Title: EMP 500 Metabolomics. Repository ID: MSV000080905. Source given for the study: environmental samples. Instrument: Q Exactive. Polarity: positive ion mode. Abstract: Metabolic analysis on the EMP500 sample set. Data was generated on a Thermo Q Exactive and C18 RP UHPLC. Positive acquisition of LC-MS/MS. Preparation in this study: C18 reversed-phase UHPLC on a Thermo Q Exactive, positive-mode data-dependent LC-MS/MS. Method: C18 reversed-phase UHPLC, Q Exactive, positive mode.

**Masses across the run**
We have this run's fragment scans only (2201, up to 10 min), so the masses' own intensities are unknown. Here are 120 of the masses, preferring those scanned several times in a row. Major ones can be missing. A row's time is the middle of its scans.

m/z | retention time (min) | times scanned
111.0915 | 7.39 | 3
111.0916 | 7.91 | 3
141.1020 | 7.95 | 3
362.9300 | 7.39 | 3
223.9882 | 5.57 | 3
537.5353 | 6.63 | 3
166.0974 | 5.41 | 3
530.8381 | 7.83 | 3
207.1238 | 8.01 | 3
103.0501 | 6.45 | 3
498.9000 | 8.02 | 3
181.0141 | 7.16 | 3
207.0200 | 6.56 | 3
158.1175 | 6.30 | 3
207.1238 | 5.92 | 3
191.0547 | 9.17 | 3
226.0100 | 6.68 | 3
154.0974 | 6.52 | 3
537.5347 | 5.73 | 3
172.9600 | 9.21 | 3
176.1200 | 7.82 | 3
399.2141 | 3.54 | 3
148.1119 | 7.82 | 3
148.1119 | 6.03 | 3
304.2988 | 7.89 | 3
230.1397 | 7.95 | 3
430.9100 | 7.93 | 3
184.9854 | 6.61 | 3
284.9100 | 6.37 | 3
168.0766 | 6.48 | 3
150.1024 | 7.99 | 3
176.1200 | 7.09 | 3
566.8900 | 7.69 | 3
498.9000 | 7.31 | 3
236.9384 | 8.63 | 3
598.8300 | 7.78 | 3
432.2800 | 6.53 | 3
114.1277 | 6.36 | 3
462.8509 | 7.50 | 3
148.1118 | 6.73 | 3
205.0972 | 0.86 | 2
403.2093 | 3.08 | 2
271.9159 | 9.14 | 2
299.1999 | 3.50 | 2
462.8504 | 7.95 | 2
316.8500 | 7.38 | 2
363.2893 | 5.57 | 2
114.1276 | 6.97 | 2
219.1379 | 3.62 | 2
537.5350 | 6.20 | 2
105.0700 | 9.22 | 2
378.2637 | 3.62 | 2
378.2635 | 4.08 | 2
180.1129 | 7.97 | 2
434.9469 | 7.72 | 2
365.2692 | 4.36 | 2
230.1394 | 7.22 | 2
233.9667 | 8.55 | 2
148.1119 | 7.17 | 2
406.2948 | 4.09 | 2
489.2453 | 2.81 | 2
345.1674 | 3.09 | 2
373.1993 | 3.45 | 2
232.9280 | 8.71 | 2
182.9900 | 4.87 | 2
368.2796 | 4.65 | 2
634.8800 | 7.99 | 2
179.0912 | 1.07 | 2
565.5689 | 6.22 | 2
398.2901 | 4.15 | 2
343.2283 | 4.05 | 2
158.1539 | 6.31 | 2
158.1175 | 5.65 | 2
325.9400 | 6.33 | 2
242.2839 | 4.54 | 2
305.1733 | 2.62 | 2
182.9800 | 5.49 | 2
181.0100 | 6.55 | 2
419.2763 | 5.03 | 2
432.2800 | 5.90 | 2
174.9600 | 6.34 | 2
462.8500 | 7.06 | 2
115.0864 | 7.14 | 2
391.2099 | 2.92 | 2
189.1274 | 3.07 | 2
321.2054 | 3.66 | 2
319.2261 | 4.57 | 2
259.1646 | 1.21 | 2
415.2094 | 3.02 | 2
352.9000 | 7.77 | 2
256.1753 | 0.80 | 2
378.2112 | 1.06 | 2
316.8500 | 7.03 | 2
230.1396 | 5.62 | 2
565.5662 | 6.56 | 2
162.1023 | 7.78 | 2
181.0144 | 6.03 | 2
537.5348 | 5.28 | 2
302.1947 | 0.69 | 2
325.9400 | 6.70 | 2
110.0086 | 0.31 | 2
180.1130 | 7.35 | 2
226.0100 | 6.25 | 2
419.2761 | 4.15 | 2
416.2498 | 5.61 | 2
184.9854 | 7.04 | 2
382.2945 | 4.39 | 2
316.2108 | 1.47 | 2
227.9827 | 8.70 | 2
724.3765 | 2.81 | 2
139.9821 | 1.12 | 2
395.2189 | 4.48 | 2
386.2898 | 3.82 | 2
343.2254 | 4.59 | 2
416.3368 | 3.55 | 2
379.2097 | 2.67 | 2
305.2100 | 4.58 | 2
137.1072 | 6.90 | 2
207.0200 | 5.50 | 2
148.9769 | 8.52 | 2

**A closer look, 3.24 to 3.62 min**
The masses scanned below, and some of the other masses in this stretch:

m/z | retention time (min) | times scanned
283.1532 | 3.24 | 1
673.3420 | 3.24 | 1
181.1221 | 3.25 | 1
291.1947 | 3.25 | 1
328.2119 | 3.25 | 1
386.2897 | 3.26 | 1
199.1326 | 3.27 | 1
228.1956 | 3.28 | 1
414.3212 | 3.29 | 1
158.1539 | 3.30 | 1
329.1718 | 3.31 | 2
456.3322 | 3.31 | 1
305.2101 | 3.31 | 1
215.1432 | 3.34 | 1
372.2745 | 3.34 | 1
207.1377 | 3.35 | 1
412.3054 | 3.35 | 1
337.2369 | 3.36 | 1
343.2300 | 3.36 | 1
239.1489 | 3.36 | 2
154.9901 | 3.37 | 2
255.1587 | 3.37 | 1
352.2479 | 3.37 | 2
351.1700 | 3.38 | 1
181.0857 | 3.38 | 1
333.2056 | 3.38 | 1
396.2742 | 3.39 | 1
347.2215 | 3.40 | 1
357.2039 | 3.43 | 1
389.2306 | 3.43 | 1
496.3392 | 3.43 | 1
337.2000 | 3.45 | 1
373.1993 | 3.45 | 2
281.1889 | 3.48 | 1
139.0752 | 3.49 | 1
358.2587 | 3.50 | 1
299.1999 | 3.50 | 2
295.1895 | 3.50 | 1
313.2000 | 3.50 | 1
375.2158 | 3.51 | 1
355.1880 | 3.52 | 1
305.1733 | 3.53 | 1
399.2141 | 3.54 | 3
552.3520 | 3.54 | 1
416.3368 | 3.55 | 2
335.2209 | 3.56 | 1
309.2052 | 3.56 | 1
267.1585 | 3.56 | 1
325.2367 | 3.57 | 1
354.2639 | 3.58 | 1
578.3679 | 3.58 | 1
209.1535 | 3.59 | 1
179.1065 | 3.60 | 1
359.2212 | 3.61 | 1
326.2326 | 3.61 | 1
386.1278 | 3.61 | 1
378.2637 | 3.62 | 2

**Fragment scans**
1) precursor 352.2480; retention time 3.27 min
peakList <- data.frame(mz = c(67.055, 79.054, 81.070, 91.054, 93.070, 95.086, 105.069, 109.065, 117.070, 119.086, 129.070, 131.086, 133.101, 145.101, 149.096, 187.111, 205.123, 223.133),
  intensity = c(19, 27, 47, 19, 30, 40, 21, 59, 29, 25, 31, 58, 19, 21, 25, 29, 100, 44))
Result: Ion C20H34NO4+, likely [M+NH4]+ of C20H30O4; structure open. Estimated probability 0.93.
Peaks:
  67.055 = C5H7+
  79.054 = C6H7+
  81.070 = C6H9+
  91.054 = C7H7+
  93.070 = C7H9+
  95.086 = C7H11+
  105.069 = C8H9+
  109.065 = C7H9O+
  117.070 = C9H9+
  119.086 = C9H11+
  129.070 = C10H9+
  131.086 = C10H11+
  133.101 = C10H13+
  145.101 = C11H13+
  149.096 = C10H13O+
  187.111 = C13H15O+
  205.123 = C13H17O2+ (loss of C7H17NO2)
  223.133 = C13H19O3+ (loss of C7H15NO)

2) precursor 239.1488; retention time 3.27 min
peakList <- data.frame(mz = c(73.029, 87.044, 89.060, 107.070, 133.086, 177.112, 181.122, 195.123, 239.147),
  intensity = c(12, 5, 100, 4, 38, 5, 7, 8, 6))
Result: Ion formula C10H23O6+; adduct and structure open. Estimated probability 1.00. Likely class: Organooxygen compounds. Possibly formed in the source.
Peaks:
  73.029 = C3H5O2+
  87.044 = C4H7O2+
  89.060 = C4H9O2+ (loss of C6H14O4)
  107.070 = C4H11O3+ (loss of C6H12O3)
  133.086 = C6H13O3+ (loss of C4H10O3)
  177.112 = C8H17O4+ (loss of C2H6O2)
  195.123 = C8H19O5+ (loss of C2H4O)
  239.147 = C10H23O6+ precursor

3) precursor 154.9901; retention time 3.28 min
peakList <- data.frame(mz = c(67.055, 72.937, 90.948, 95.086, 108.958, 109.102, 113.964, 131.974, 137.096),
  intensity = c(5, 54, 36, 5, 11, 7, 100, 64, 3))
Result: Reads as inorganic or metal-containing ion. Estimated probability 0.80.

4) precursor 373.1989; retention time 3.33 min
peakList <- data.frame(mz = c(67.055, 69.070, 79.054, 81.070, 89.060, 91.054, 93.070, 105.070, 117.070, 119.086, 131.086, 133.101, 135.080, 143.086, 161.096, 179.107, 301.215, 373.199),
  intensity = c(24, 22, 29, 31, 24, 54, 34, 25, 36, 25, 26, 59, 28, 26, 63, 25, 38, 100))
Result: Ion C20H30NaO5+, likely [M+Na]+ of C20H30O5; structure open. A better scan would help confirm this. Estimated probability 0.91.
Peaks:
  67.055 = C5H7+
  69.070 = C5H9+
  79.054 = C6H7+
  81.070 = C6H9+
  91.054 = C7H7+
  93.070 = C7H9+
  105.070 = C8H9+
  117.070 = C9H9+
  119.086 = C9H11+
  131.086 = C10H11+
  133.101 = C10H13+
  135.080 = C9H11O+
  143.086 = C11H11+
  161.096 = C11H13O+
  179.107 = C11H15O2+ (loss of C9H15NaO3)
  373.199 = C20H30NaO5+ precursor

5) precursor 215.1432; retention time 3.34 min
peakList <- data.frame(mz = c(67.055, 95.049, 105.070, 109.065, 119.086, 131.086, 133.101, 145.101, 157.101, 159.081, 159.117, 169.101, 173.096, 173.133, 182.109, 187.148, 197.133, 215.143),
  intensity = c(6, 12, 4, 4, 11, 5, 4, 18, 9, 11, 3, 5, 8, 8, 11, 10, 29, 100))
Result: Ion formula C15H19O+; adduct and structure open. Estimated probability 1.00. Likely class: Prenol lipids.
Peaks:
  67.055 = C5H7+ (loss of C10H12O)
  95.049 = C6H7O+ (loss of C9H12)
  105.070 = C8H9+ (loss of C7H10O)
  109.065 = C7H9O+ (loss of C8H10)
  119.086 = C9H11+ (loss of C6H8O)
  131.086 = C10H11+ (loss of C5H8O)
  133.101 = C10H13+ (loss of C5H6O)
  145.101 = C11H13+ (loss of C4H6O)
  157.101 = C12H13+ (loss of C3H6O)
  159.081 = C11H11O+ (loss of C4H8)
  159.117 = C12H15+ (loss of C3H4O)
  169.101 = C13H13+ (loss of C2H6O)
  173.096 = C12H13O+ (loss of C3H6)
  173.133 = C13H17+ (loss of C2H2O)
  182.109 = C14H14+•
  187.148 = C14H19+ (loss of CO)
  197.133 = C15H17+ (loss of H2O)
  215.143 = C15H19O+ precursor

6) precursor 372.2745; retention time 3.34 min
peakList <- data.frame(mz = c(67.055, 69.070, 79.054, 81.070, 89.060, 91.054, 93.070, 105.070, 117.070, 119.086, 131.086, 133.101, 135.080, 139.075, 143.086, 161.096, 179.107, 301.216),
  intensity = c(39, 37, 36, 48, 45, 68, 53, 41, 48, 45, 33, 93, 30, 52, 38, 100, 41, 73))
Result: Ion C20H38NO5+, likely [M+NH4]+ of C20H34O5; structure open. Estimated probability 0.92. Likely class: Fatty Acyls.
Ranked candidates for C20H34O5 [M+NH4]+:
  13,14-dihydro-15-keto-PGF2alpha (LMFA03010027), CCCCCC(=O)CCC1C(O)CC(O)C1CC=CCCCC(=O)O: 0.35
  other: 0.65
Peaks:
  67.055 = C5H7+
  69.070 = C5H9+
  79.054 = C6H7+
  81.070 = C6H9+
  91.054 = C7H7+
  93.070 = C7H9+
  105.070 = C8H9+
  117.070 = C9H9+
  119.086 = C9H11+
  131.086 = C10H11+
  133.101 = C10H13+
  135.080 = C9H11O+
  139.075 = C8H11O2+
  143.086 = C11H11+
  161.096 = C11H13O+
  179.107 = C11H15O2+
  301.216 = C20H29O2+

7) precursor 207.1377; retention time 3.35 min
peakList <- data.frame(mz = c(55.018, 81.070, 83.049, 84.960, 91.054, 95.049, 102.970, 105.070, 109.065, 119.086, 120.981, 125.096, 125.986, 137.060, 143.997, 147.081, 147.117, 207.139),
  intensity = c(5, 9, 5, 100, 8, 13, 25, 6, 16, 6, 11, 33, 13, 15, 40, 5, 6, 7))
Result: Ion C13H19O2+, likely [M+H]+ of C13H18O2; structure open. Some main peaks are unassigned, so the spectrum may be mixed.

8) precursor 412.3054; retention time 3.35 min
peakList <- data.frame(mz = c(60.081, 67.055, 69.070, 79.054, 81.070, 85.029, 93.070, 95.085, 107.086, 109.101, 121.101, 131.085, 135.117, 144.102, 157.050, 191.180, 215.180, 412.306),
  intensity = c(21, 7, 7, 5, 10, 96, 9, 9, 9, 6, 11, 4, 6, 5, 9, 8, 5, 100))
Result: acylcarnitine; CAR 16:2;O; C23H41NO5; [M+H]+.
Peaks:
  60.081 = C3H10N+
  67.055 = C5H7+
  69.070 = C5H9+
  79.054 = C6H7+
  81.070 = C6H9+
  85.029 = C4H5O2+
  93.070 = C7H9+
  95.085 = C7H11+
  107.086 = C8H11+
  109.101 = C8H13+
  121.101 = C9H13+
  131.085 = C10H11+
  135.117 = C10H15+
  144.102 = C7H14NO2+
  157.050 = C7H9O4+
  191.180 = C14H23+
  215.180 = C16H23+
  412.306 = C23H42NO5+ precursor

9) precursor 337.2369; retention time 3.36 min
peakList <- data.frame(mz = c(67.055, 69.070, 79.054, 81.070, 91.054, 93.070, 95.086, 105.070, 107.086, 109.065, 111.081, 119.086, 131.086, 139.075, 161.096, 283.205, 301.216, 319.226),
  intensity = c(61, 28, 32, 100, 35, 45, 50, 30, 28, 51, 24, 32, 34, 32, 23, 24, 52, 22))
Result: Comes out with scan 6, and the two masses fit one molecule, C20H34O5, as [M+NH4]+ there and [M+H-H2O]+ here. That would make the ion C20H33O4+.
Peaks:
  67.055 = C5H7+
  69.070 = C5H9+
  79.054 = C6H7+
  81.070 = C6H9+
  91.054 = C7H7+
  93.070 = C7H9+
  95.086 = C7H11+
  105.070 = C8H9+
  107.086 = C8H11+
  109.065 = C7H9O+
  111.081 = C7H11O+
  119.086 = C9H11+
  131.086 = C10H11+
  139.075 = C8H11O2+ (loss of C12H22O2)
  161.096 = C11H13O+ (loss of C9H20O3)
  283.205 = C20H27O+ (loss of 3 H2O)
  301.216 = C20H29O2+ (loss of 2 H2O)
  319.226 = C20H31O3+ (loss of H2O)

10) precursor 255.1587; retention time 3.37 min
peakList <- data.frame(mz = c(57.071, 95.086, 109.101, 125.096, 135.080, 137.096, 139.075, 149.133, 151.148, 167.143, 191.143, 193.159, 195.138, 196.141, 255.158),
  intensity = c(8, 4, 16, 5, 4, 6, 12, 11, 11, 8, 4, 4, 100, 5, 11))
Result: Ion C14H23O4+, likely [M+H]+ of C14H22O4; structure open. Estimated probability 0.91.
Peaks:
  95.086 = C7H11+ (loss of C7H12O4)
  109.101 = C8H13+ (loss of C6H10O4)
  125.096 = C8H13O+ (loss of C6H10O3)
  135.080 = C9H11O+ (loss of C5H12O3)
  137.096 = C9H13O+ (loss of C5H10O3)
  139.075 = C8H11O2+ (loss of C6H12O2)
  149.133 = C11H17+ (loss of C3H6O4)
  151.148 = C11H19+ (loss of C3H4O4)
  167.143 = C11H19O+ (loss of C3H4O3)
  195.138 = C12H19O2+ (loss of C2H4O2)
  255.158 = C14H23O4+ precursor

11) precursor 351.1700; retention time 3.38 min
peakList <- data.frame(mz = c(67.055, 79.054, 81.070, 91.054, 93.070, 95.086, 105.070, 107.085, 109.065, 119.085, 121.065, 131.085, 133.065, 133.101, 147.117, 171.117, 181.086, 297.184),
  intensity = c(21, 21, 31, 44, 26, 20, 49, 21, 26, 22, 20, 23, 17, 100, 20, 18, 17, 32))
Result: Tentative composition C20H28ClO3+. Estimated probability 0.70.
Peaks:
  67.055 = C5H7+
  79.054 = C6H7+
  81.070 = C6H9+
  91.054 = C7H7+
  93.070 = C7H9+
  95.086 = C7H11+
  105.070 = C8H9+
  107.085 = C8H11+
  109.065 = C7H9O+
  119.085 = C9H11+
  121.065 = C8H9O+
  131.085 = C10H11+
  133.065 = C9H9O+
  133.101 = C10H13+
  147.117 = C11H15+
  171.117 = C13H15+ (loss of C7H13ClO3)
  181.086 = C10H13O3+ (loss of C10H15Cl)
  297.184 = C20H25O2+

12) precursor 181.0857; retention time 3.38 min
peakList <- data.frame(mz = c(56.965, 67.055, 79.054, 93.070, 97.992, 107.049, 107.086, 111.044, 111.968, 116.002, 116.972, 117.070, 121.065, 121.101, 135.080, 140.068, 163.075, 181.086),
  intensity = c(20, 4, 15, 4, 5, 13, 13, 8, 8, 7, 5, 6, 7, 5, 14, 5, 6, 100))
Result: Ion formula C10H13O3+; adduct and structure open. Estimated probability 1.00.
Peaks:
  67.055 = C5H7+ (loss of C5H6O3)
  79.054 = C6H7+ (loss of C4H6O3)
  93.070 = C7H9+ (loss of C3H4O3)
  107.049 = C7H7O+ (loss of C3H6O2)
  107.086 = C8H11+ (loss of C2H2O3)
  111.044 = C6H7O2+ (loss of C4H6O)
  117.070 = C9H9+ (loss of CH2O2 + H2O)
  121.065 = C8H9O+ (loss of C2H4O2)
  135.080 = C9H11O+ (loss of CH2O2)
  163.075 = C10H11O2+ (loss of H2O)
  181.086 = C10H13O3+ precursor

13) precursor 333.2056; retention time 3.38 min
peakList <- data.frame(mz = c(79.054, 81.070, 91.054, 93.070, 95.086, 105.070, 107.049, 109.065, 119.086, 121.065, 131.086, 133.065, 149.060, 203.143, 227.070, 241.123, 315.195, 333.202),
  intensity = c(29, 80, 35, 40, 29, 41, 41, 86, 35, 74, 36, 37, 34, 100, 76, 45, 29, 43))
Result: Ion formula C20H29O4+; adduct and structure open. Estimated probability 1.00.
Peaks:
  79.054 = C6H7+
  81.070 = C6H9+
  91.054 = C7H7+
  93.070 = C7H9+
  95.086 = C7H11+
  105.070 = C8H9+
  107.049 = C7H7O+
  109.065 = C7H9O+
  119.086 = C9H11+
  121.065 = C8H9O+
  131.086 = C10H11+
  133.065 = C9H9O+
  149.060 = C9H9O2+ (loss of C11H20O2)
  203.143 = C14H19O+ (loss of C6H10O3)
  315.195 = C20H27O3+ (loss of H2O)
  333.202 = C20H29O4+ precursor

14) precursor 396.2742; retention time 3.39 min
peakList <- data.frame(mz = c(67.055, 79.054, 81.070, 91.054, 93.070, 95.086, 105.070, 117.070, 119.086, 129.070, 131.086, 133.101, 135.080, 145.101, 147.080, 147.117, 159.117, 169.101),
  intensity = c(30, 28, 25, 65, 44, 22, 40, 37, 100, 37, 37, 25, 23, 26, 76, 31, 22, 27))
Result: Ion C22H38NO5+, likely [M+NH4]+ of C22H34O5; structure open. Estimated probability 0.86.
Peaks:
  67.055 = C5H7+
  79.054 = C6H7+
  81.070 = C6H9+
  91.054 = C7H7+
  93.070 = C7H9+
  95.086 = C7H11+
  105.070 = C8H9+
  117.070 = C9H9+
  119.086 = C9H11+
  129.070 = C10H9+
  131.086 = C10H11+
  133.101 = C10H13+
  135.080 = C9H11O+
  145.101 = C11H13+
  147.080 = C10H11O+
  147.117 = C11H15+
  159.117 = C12H15+
  169.101 = C13H13+

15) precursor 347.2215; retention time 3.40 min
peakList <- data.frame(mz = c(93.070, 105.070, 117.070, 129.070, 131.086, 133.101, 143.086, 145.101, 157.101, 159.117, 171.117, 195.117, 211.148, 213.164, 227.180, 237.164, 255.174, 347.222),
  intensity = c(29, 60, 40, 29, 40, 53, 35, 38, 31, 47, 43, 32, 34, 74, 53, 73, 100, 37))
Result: Ion formula C21H31O4+; adduct and structure open. Estimated probability 1.00.
Peaks:
  93.070 = C7H9+
  105.070 = C8H9+
  117.070 = C9H9+
  129.070 = C10H9+
  131.086 = C10H11+
  133.101 = C10H13+
  143.086 = C11H11+
  145.101 = C11H13+
  157.101 = C12H13+ (loss of C9H18O4)
  159.117 = C12H15+ (loss of C9H16O4)
  171.117 = C13H15+ (loss of C8H16O4)
  211.148 = C16H19+ (loss of C5H12O4)
  213.164 = C16H21+ (loss of C5H10O4)
  227.180 = C17H23+ (loss of C4H8O4)
  237.164 = C18H21+
  255.174 = C18H23O+ (loss of C3H8O3)
  347.222 = C21H31O4+ precursor

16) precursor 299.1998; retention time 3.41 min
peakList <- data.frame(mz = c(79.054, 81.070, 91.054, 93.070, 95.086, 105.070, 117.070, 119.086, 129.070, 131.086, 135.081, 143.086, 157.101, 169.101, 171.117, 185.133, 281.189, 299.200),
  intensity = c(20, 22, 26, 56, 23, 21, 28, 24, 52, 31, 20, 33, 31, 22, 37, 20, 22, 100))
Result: Ion formula C20H27O2+; adduct and structure open. Estimated probability 1.00.
Peaks:
  79.054 = C6H7+
  81.070 = C6H9+
  91.054 = C7H7+
  93.070 = C7H9+
  95.086 = C7H11+
  105.070 = C8H9+ (loss of C12H18O2)
  117.070 = C9H9+ (loss of C11H18O2)
  119.086 = C9H11+ (loss of C11H16O2)
  129.070 = C10H9+ (loss of C10H18O2)
  131.086 = C10H11+ (loss of C10H16O2)
  135.081 = C9H11O+ (loss of C11H16O)
  143.086 = C11H11+ (loss of C9H16O2)
  157.101 = C12H13+ (loss of C8H14O2)
  169.101 = C13H13+ (loss of C7H14O2)
  171.117 = C13H15+ (loss of C7H12O2)
  185.133 = C14H17+ (loss of C6H10O2)
  281.189 = C20H25O+ (loss of H2O)
  299.200 = C20H27O2+ precursor

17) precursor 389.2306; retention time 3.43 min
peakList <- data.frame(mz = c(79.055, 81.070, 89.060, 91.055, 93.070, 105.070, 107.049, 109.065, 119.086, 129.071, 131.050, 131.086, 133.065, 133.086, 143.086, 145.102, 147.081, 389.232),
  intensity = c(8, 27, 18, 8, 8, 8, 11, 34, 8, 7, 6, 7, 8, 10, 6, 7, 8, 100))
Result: Tentative composition C23H33O5+. Estimated probability 0.53.
Peaks:
  79.055 = C6H7+
  81.070 = C6H9+
  91.055 = C7H7+
  93.070 = C7H9+
  105.070 = C8H9+
  107.049 = C7H7O+
  109.065 = C7H9O+
  119.086 = C9H11+
  129.071 = C10H9+
  131.050 = C9H7O+
  131.086 = C10H11+
  133.065 = C9H9O+
  143.086 = C11H11+
  145.102 = C11H13+
  147.081 = C10H11O+
  389.232 = C23H33O5+ precursor

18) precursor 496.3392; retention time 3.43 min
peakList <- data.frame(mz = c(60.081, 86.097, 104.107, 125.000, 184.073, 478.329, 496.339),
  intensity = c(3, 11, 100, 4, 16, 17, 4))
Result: Ion formula C24H51NO7P+; adduct and structure open. Estimated probability 1.00. Likely class: Glycerophospholipids.
Peaks:
  86.097 = C5H12N+
  104.107 = C5H14NO+
  125.000 = C2H6O4P+
  184.073 = C5H15NO4P+
  478.329 = C24H49NO6P+ (loss of H2O)
  496.339 = C24H51NO7P+ precursor

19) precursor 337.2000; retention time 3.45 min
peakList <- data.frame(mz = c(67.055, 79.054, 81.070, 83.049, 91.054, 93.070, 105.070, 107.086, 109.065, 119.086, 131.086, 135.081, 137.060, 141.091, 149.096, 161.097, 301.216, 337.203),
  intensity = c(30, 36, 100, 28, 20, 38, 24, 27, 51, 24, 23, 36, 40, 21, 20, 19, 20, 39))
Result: Ion formula C19H29O5+; adduct and structure open. Estimated probability 0.99.
Peaks:
  67.055 = C5H7+
  79.054 = C6H7+
  81.070 = C6H9+
  83.049 = C5H7O+
  91.054 = C7H7+
  93.070 = C7H9+
  105.070 = C8H9+
  107.086 = C8H11+
  109.065 = C7H9O+
  119.086 = C9H11+
  131.086 = C10H11+
  135.081 = C9H11O+
  137.060 = C8H9O2+
  141.091 = C8H13O2+ (loss of C11H16O3)
  149.096 = C10H13O+ (loss of C9H16O4)
  161.097 = C11H13O+ (loss of C8H16O4)
  337.203 = C19H29O5+ precursor

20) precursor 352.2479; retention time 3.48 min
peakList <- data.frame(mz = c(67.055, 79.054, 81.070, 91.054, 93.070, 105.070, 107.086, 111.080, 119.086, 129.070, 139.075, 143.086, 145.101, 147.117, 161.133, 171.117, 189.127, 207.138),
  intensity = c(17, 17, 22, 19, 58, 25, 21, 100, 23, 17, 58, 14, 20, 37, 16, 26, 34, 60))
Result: Level 3: related to the [M+NH4]+ ion of 4-Epicommunic acid, C=CC(C)=CCC1C(=C)CCC2C(C)(C(=O)O)CCCC12C, with +O2 (+31.9898 Da). Ion C20H34NO4+, neutral C20H30O4. Treat the relationship as a lead only.
Peaks:
  67.055 = C5H7+
  79.054 = C6H7+
  81.070 = C6H9+
  91.054 = C7H7+
  93.070 = C7H9+
  105.070 = C8H9+
  107.086 = C8H11+
  111.080 = C7H11O+
  119.086 = C9H11+
  129.070 = C10H9+
  139.075 = C8H11O2+
  143.086 = C11H11+
  145.101 = C11H13+
  147.117 = C11H15+
  171.117 = C13H15+
  207.138 = C13H19O2+ (loss of C7H15NO2)

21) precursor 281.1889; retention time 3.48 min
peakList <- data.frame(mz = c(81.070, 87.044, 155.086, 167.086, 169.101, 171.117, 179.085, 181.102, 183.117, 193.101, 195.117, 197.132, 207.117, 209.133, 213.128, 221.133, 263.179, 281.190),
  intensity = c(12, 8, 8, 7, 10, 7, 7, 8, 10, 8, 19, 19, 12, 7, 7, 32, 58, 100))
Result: Ion formula C20H25O+; adduct and structure open. Estimated probability 0.99.
Peaks:
  81.070 = C6H9+
  155.086 = C12H11+ (loss of C8H14O)
  167.086 = C13H11+ (loss of C7H14O)
  169.101 = C13H13+ (loss of C7H12O)
  171.117 = C13H15+ (loss of C7H10O)
  179.085 = C14H11+ (loss of C6H14O)
  181.102 = C14H13+ (loss of C6H12O)
  183.117 = C14H15+ (loss of C6H10O)
  193.101 = C15H13+ (loss of C5H12O)
  195.117 = C15H15+ (loss of C5H10O)
  197.132 = C15H17+ (loss of C5H8O)
  207.117 = C16H15+ (loss of C4H10O)
  209.133 = C16H17+ (loss of C4H8O)
  213.128 = C15H17O+ (loss of C5H8)
  221.133 = C17H17+ (loss of C3H8O)
  263.179 = C20H23+ (loss of H2O)
  281.190 = C20H25O+ precursor

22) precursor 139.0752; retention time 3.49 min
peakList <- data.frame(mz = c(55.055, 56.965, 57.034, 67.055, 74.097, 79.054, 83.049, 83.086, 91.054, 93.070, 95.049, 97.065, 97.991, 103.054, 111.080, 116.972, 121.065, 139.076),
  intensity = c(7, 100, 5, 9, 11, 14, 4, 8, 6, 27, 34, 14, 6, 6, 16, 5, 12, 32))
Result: Ion formula C8H11O2+; adduct and structure open. Estimated probability 1.00.
Peaks:
  55.055 = C4H7+ (loss of C4H4O2)
  57.034 = C3H5O+ (loss of C5H6O)
  67.055 = C5H7+ (loss of C3H4O2)
  79.054 = C6H7+ (loss of C2H4O2)
  83.086 = C6H11+ (loss of C2O2)
  91.054 = C7H7+ (loss of CH4O2)
  93.070 = C7H9+ (loss of CH2O2)
  95.049 = C6H7O+ (loss of C2H4O)
  97.065 = C6H9O+ (loss of C2H2O)
  103.054 = C8H7+ (loss of 2 H2O)
  111.080 = C7H11O+ (loss of CO)
  121.065 = C8H9O+ (loss of H2O)
  139.076 = C8H11O2+ precursor

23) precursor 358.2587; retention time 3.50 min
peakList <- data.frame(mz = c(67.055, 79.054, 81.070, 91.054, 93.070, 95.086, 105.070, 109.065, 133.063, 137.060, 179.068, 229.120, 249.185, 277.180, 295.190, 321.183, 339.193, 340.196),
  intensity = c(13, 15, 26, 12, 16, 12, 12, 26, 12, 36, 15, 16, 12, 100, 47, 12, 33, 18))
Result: Tentative composition C19H36NO5+. Estimated probability 0.82.
Peaks:
  67.055 = C5H7+
  79.054 = C6H7+
  81.070 = C6H9+
  91.054 = C7H7+
  93.070 = C7H9+
  95.086 = C7H11+
  105.070 = C8H9+
  109.065 = C7H9O+
  137.060 = C8H9O2+
  249.185 = C16H25O2+
  277.180 = C17H25O3+
  295.190 = C17H27O4+

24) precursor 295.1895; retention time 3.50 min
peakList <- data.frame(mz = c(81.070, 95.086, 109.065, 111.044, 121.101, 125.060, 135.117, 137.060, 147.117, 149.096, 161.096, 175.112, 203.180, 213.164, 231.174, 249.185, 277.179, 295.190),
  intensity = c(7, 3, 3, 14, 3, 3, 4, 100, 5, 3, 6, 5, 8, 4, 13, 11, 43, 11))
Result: Ion formula C17H27O4+; adduct and structure open. Estimated probability 0.99.
Peaks:
  81.070 = C6H9+
  111.044 = C6H7O2+ (loss of C11H20O2)
  135.117 = C10H15+ (loss of C7H12O4)
  137.060 = C8H9O2+ (loss of C9H18O2)
  147.117 = C11H15+ (loss of C6H12O4)
  161.096 = C11H13O+ (loss of C6H14O3)
  175.112 = C12H15O+ (loss of C5H12O3)
  203.180 = C15H23+ (loss of C2H4O4)
  231.174 = C16H23O+ (loss of CH2O2 + H2O)
  249.185 = C16H25O2+ (loss of CH2O2)
  277.179 = C17H25O3+ (loss of H2O)
  295.190 = C17H27O4+ precursor

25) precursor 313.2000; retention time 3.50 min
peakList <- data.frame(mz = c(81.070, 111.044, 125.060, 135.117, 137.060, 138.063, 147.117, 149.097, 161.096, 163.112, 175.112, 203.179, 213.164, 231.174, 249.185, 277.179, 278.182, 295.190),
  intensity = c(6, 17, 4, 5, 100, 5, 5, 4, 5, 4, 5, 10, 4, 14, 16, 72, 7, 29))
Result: Ion formula C17H29O5+; adduct and structure open. Estimated probability 0.99.
Peaks:
  81.070 = C6H9+
  111.044 = C6H7O2+
  135.117 = C10H15+ (loss of C7H14O5)
  137.060 = C8H9O2+ (loss of C9H20O3)
  147.117 = C11H15+ (loss of C6H14O5)
  161.096 = C11H13O+
  203.179 = C15H23+ (loss of C2H6O5)
  231.174 = C16H23O+
  249.185 = C16H25O2+ (loss of CH2O2 + H2O)
  277.179 = C17H25O3+ (loss of 2 H2O)
  295.190 = C17H27O4+ (loss of H2O)

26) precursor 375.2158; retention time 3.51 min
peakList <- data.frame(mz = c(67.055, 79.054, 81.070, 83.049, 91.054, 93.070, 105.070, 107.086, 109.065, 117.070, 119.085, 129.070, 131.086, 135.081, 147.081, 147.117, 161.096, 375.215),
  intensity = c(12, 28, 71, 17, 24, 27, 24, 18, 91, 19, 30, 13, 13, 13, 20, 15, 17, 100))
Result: Ion C22H31O5+, likely [M+H]+ of C22H30O5; structure open. Estimated probability 0.75.
Peaks:
  67.055 = C5H7+
  79.054 = C6H7+
  81.070 = C6H9+
  83.049 = C5H7O+
  91.054 = C7H7+
  93.070 = C7H9+
  105.070 = C8H9+
  107.086 = C8H11+
  109.065 = C7H9O+
  117.070 = C9H9+
  119.085 = C9H11+
  129.070 = C10H9+
  131.086 = C10H11+
  135.081 = C9H11O+
  147.081 = C10H11O+
  147.117 = C11H15+
  161.096 = C11H13O+
  375.215 = C22H31O5+ precursor

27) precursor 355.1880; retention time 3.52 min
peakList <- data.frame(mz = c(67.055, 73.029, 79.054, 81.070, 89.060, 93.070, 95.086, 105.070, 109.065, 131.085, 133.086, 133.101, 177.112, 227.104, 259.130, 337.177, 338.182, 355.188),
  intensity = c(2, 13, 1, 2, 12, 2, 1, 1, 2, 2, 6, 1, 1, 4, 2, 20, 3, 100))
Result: Ion C20H28NaO4+, likely [M+Na]+ of C20H28O4; structure open. Estimated probability 0.95.
Peaks:
  67.055 = C5H7+
  73.029 = C3H5O2+
  79.054 = C6H7+
  81.070 = C6H9+
  93.070 = C7H9+
  95.086 = C7H11+
  105.070 = C8H9+
  109.065 = C7H9O+
  131.085 = C10H11+
  133.101 = C10H13+
  227.104 = C13H16NaO2+ (loss of C7H12O2)
  259.130 = C14H20NaO3+ (loss of C6H8O)
  337.177 = C20H26NaO3+ (loss of H2O)
  355.188 = C20H28NaO4+ precursor

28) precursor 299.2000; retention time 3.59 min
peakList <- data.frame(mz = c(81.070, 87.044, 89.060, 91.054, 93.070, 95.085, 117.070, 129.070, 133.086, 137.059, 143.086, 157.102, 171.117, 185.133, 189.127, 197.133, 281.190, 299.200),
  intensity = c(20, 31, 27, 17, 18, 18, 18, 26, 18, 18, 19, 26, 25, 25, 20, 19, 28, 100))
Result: Ion formula C20H27O2+; adduct and structure open. Estimated probability 1.00.
Peaks:
  81.070 = C6H9+
  87.044 = C4H7O2+
  91.054 = C7H7+
  93.070 = C7H9+
  95.085 = C7H11+
  117.070 = C9H9+ (loss of C11H18O2)
  129.070 = C10H9+ (loss of C10H18O2)
  137.059 = C8H9O2+ (loss of C12H18)
  143.086 = C11H11+ (loss of C9H16O2)
  157.102 = C12H13+ (loss of C8H14O2)
  171.117 = C13H15+ (loss of C7H12O2)
  185.133 = C14H17+ (loss of C6H10O2)
  189.127 = C13H17O+ (loss of C7H10O)
  197.133 = C15H17+ (loss of C5H10O2)
  281.190 = C20H25O+ (loss of H2O)
  299.200 = C20H27O2+ precursor

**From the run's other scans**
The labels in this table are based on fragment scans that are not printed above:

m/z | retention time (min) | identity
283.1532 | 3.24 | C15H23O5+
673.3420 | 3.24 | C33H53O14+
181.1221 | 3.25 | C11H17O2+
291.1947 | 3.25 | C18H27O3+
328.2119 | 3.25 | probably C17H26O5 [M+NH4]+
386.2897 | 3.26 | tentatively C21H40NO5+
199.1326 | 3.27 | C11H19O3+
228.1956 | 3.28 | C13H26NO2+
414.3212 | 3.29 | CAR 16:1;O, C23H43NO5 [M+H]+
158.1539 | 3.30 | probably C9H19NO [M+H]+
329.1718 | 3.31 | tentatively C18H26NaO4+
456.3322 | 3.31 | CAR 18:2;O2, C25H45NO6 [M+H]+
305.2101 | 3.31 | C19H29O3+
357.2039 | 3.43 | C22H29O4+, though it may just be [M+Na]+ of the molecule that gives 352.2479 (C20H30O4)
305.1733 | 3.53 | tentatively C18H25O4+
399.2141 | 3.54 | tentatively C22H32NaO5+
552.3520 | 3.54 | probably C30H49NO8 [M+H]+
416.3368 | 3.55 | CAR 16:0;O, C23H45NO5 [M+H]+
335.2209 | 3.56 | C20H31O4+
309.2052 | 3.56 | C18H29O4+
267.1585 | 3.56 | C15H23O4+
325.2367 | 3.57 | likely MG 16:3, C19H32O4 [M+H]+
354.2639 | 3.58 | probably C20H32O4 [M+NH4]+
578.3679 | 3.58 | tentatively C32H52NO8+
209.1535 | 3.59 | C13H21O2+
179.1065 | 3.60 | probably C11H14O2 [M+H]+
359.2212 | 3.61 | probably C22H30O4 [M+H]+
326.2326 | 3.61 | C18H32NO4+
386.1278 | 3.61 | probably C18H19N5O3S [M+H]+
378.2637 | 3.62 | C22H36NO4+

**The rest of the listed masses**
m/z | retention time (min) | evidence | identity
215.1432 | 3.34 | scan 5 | C15H19O+
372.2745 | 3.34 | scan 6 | probably C20H34O5 [M+NH4]+
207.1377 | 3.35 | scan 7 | probably C13H18O2 [M+H]+ (the spectrum may be mixed)
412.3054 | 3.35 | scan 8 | CAR 16:2;O, C23H41NO5 [M+H]+
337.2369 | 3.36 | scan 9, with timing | probably [M+H-H2O]+ of the molecule that gives 372.2745 (C20H34O5)
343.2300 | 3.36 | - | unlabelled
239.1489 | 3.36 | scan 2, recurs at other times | C10H23O6+ (perhaps background, or a peak's tail)
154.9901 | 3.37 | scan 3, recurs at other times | probably an inorganic or metal-containing ion (perhaps background, or a peak's tail)
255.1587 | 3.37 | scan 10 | probably C14H22O4 [M+H]+
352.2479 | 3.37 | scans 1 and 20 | probably C20H30O4 [M+NH4]+
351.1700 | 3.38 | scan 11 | tentatively C20H28ClO3+
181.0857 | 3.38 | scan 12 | C10H13O3+
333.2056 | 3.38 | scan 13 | C20H29O4+
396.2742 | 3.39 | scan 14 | probably C22H34O5 [M+NH4]+
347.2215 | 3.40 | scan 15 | C21H31O4+
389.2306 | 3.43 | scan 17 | tentatively C23H33O5+
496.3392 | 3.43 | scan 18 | C24H51NO7P+
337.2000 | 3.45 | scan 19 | C19H29O5+
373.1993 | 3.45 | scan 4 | probably C20H30O5 [M+Na]+
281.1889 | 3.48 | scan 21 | C20H25O+
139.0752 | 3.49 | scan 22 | C8H11O2+
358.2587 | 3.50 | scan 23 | tentatively C19H36NO5+
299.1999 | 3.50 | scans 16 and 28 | C20H27O2+
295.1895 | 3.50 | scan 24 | C17H27O4+
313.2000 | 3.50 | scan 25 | C17H29O5+
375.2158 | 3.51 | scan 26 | probably C22H30O5 [M+H]+
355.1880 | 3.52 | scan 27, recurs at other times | probably C20H28O4 [M+Na]+ (perhaps background, or a peak's tail)

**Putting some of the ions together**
- At 3.34 min, 2 masses probably come from one molecule, C20H34O5: 372.2745 [M+NH4]+ and 337.2369 [M+H-H2O]+.